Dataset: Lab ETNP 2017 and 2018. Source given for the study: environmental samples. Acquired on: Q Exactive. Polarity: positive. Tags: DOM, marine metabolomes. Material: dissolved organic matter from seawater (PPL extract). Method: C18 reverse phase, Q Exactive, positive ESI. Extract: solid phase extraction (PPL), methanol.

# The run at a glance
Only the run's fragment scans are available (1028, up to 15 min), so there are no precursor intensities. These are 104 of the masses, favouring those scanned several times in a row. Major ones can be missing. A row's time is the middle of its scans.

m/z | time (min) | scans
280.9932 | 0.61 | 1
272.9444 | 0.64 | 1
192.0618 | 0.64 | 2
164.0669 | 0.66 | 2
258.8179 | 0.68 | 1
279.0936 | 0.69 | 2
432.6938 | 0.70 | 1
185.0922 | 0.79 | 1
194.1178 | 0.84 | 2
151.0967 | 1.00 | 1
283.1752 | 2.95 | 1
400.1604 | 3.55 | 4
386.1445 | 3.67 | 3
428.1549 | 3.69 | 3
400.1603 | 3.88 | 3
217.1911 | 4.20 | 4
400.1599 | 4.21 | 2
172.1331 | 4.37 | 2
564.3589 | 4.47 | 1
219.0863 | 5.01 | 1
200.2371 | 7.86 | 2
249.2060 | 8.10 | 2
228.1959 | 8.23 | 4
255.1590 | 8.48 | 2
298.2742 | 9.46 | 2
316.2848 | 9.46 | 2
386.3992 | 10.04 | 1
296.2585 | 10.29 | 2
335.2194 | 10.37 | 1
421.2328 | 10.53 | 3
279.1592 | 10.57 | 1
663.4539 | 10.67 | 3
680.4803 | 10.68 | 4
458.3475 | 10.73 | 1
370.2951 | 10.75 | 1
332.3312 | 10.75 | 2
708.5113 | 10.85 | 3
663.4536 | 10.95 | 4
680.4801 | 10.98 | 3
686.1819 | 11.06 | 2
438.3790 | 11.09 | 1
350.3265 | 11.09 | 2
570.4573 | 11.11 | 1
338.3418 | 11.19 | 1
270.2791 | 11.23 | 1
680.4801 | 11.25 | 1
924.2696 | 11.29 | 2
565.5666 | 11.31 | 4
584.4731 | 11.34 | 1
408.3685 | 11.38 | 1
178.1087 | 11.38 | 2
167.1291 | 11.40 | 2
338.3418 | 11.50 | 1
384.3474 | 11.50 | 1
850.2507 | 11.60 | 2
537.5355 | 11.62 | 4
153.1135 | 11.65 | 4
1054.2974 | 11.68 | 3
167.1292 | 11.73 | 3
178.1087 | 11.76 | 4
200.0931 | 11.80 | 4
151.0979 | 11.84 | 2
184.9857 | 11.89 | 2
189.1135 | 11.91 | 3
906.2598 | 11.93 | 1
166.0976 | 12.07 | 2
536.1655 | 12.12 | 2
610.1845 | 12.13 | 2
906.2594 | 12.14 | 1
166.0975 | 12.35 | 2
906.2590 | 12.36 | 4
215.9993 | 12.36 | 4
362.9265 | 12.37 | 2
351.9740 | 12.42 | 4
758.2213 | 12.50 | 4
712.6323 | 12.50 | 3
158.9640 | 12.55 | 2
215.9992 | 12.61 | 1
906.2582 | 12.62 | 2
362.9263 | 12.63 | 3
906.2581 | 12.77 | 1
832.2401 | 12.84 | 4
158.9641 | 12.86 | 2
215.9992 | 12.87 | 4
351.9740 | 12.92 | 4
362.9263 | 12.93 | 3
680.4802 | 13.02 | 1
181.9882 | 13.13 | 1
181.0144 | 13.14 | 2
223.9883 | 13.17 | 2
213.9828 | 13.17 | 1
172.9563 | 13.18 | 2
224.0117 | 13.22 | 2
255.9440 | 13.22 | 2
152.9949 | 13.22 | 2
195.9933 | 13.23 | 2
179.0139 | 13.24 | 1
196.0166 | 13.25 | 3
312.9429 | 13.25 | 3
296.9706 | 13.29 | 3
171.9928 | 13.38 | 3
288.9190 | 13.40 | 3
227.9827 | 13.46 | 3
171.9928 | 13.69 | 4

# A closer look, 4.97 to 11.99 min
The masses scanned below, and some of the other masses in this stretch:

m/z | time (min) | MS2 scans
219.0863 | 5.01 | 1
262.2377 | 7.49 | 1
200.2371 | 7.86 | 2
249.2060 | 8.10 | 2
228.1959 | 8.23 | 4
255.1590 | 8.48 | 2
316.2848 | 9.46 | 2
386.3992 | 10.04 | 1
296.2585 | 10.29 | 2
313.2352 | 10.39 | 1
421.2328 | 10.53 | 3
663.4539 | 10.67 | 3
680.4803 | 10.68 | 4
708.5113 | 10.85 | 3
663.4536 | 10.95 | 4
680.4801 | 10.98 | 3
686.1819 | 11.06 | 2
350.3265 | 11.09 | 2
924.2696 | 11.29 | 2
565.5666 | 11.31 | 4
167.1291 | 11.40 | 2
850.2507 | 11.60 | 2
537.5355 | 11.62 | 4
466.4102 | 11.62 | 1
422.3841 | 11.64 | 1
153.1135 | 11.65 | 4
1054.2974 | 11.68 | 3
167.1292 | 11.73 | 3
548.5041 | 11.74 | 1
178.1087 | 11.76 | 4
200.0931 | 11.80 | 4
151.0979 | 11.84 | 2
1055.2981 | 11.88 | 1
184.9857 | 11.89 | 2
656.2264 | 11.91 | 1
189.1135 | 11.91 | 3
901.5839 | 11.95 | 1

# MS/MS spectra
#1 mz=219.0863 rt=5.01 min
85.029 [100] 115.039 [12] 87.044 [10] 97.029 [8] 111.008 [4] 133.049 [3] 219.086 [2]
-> Composition C9H15O6+; not identified further. (p = 0.99).
Peaks:
219.086 C9H15O6+ precursor
115.039 C5H7O3+
111.008 C5H3O3+
97.029 C5H5O2+
87.044 C4H7O2+
85.029 C4H5O2+

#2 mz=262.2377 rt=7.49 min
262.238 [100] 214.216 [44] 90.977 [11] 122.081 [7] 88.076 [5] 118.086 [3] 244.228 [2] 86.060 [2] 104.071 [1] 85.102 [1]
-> Best ion formula, uncertain: C14H32NO3+. (p = 0.69).
Peaks:
262.238 C14H32NO3+ precursor
244.228 C14H30NO2+ (loss of H2O)
214.216 C13H28NO+ (loss of CH4O2)
122.081 C4H12NO3+
118.086 C5H12NO2+
88.076 C4H10NO+

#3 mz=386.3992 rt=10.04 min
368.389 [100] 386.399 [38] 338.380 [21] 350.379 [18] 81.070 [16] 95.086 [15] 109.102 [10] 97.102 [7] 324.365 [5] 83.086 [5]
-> C24H52NO2+; most likely C24H51NO2 as [M+H]+. No structure assigned. (p = 0.99).
Peaks:
386.399 C24H52NO2+ precursor
368.389 C24H50NO+ (loss of H2O)
350.379 C24H48N+ (loss of 2 H2O)
109.102 C8H13+
97.102 C7H13+
95.086 C7H11+
83.086 C6H11+
81.070 C6H9+

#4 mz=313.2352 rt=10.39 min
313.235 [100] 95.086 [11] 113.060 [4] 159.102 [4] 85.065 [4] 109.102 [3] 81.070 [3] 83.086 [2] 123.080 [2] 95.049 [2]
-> C16H34NaO4+; most likely C16H34O4 as [M+Na]+. No structure assigned. Another ion of the same compound would help confirm this. (p = 0.93).
Peaks:
313.235 C16H34NaO4+ precursor
159.102 C8H15O3+
123.080 C8H11O+
113.060 C6H9O2+
109.102 C8H13+
95.086 C7H11+
95.049 C6H7O+
85.065 C5H9O+
83.086 C6H11+
81.070 C6H9+

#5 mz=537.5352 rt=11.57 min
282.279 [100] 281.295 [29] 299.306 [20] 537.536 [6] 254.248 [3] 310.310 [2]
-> [M+H]+ of C34H68N2O2; probably N-[2-(hexadecanoylamino)ethyl]hexadecanamide, CCCCCCCCCCCCCCCC(=O)NCCNC(=O)CCCCCCCCCCCCCCC or a near isomer. (p = 0.73). Class: Fatty Acyls.
Peaks:
537.536 C34H69N2O2+ precursor
299.306 C18H39N2O+
282.279 C18H36NO+
281.295 C18H37N2+

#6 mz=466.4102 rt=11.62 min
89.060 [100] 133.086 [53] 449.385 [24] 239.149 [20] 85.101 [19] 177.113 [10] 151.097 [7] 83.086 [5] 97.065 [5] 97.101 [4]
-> Tentatively CCCCCCCCCCCCCCCOCCOCCOCCOCCOCCO or a related isomer (C25H52O6, [M+NH4]+). (p = 0.53). Class: Organooxygen compounds.
Peaks:
239.149 C10H23O6+
151.097 C6H15O4+
97.101 C7H13+
97.065 C6H9O+
85.101 C6H13+
83.086 C6H11+

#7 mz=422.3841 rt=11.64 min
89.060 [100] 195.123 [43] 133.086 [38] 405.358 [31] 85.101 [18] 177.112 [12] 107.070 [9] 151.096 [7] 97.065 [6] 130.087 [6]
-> Tentatively 2-[2-[2-(2-pentadecoxyethoxy)ethoxy]ethoxy]ethanol, CCCCCCCCCCCCCCCOCCOCCOCCOCCO or a related isomer (C23H48O5, [M+NH4]+). (p = 0.55).
Peaks:
405.358 C23H49O5+ (loss of NH3)
195.123 C8H19O5+
151.096 C6H15O4+
107.070 C4H11O3+
97.065 C6H9O+
85.101 C6H13+

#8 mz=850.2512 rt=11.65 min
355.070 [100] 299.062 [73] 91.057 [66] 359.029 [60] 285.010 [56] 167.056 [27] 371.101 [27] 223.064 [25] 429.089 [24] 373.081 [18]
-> Likely siloxane background ion. (p = 0.95)

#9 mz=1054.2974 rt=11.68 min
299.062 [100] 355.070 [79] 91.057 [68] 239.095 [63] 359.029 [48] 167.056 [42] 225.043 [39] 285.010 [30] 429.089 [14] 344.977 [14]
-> Likely siloxane background ion. (p = 0.95)

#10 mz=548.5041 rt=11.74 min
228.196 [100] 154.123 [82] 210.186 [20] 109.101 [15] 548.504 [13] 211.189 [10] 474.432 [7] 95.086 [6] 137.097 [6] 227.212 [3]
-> Best ion formula, uncertain: C35H66NO3+. This spectrum alone may not be enough to confirm it. (p = 0.59).
Peaks:
548.504 C35H66NO3+ precursor
474.432 C31H56NO2+ (loss of C4H10O)
228.196 C13H26NO2+
210.186 C13H24NO+
154.123 C9H16NO+
137.097 C9H13O+
109.101 C8H13+
95.086 C7H11+

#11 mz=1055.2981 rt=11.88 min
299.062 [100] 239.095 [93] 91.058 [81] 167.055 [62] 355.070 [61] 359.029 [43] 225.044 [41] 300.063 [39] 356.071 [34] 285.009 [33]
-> Likely siloxane background ion. (p = 0.95)

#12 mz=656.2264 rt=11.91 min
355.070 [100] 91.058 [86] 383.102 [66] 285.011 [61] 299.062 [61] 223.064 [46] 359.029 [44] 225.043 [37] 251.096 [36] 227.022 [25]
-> Likely siloxane background ion. (p = 0.95)

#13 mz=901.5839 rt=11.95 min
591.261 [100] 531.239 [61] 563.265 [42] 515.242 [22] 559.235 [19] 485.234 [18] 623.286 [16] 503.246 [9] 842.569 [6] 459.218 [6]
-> C56H77N4O6+; most likely C56H76N4O6 as [M+H]+. No structure assigned. (p = 0.93). Class: Tetrapyrroles and derivatives.
Peaks:
623.286 C36H39N4O6+
591.261 C35H35N4O5+
563.265 C34H35N4O4+
559.235 C34H31N4O4+
531.239 C33H31N4O3+

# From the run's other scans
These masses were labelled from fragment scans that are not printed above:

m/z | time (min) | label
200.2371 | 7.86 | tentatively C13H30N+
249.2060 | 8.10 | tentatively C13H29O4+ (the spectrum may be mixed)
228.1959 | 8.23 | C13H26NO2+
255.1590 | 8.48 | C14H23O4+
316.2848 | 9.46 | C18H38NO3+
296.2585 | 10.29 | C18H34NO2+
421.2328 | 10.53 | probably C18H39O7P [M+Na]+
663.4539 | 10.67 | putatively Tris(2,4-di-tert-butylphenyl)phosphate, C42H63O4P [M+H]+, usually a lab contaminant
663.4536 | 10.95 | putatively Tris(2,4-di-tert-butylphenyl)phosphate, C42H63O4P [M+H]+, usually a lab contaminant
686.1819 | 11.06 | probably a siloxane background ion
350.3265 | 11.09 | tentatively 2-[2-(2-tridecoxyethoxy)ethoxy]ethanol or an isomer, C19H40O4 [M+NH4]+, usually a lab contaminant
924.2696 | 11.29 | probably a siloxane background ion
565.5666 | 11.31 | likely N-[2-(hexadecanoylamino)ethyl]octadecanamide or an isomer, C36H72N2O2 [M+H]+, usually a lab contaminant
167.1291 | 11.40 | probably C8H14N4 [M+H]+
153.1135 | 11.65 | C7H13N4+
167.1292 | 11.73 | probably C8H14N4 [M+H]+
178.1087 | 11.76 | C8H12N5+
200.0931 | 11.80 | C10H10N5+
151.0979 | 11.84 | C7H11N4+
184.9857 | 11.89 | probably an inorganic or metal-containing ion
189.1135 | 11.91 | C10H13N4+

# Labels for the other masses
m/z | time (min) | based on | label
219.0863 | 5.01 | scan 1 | C9H15O6+
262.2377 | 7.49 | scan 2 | tentatively C14H32NO3+
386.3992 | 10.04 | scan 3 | probably C24H51NO2 [M+H]+
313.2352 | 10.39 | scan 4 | probably C16H34O4 [M+Na]+
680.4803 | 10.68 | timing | probably [M+NH4]+ of the molecule that gives 663.4539 (putatively Tris(2,4-di-tert-butylphenyl)phosphate), usually a lab contaminant
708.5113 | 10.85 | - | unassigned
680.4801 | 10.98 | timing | probably [M+NH4]+ of the molecule that gives 663.4536 (putatively Tris(2,4-di-tert-butylphenyl)phosphate), usually a lab contaminant
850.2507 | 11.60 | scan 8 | probably a siloxane background ion
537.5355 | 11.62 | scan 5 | likely N-[2-(hexadecanoylamino)ethyl]hexadecanamide or an isomer, C34H68N2O2 [M+H]+, usually a lab contaminant
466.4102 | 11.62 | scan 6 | tentatively CCCCCCCCCCCCCCCOCCOCCOCCOCCOCCO or an isomer, C25H52O6 [M+NH4]+, usually a lab contaminant
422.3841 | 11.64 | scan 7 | tentatively 2-[2-[2-(2-pentadecoxyethoxy)ethoxy]ethoxy]ethanol or an isomer, C23H48O5 [M+NH4]+, usually a lab contaminant
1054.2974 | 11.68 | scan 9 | probably a siloxane background ion
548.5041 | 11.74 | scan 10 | tentatively C35H66NO3+
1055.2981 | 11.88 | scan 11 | probably a siloxane background ion
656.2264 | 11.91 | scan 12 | probably a siloxane background ion
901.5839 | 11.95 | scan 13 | probably C56H76N4O6 [M+H]+

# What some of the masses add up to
- At 10.67 min, 2 masses probably come from one molecule, putatively Tris(2,4-di-tert-butylphenyl)phosphate (C42H63O4P), usually a lab contaminant: 663.4539 [M+H]+ and 680.4803 [M+NH4]+.
- At 10.95 min, 2 masses probably come from one molecule, putatively Tris(2,4-di-tert-butylphenyl)phosphate (C42H63O4P), usually a lab contaminant: 663.4536 [M+H]+ and 680.4801 [M+NH4]+.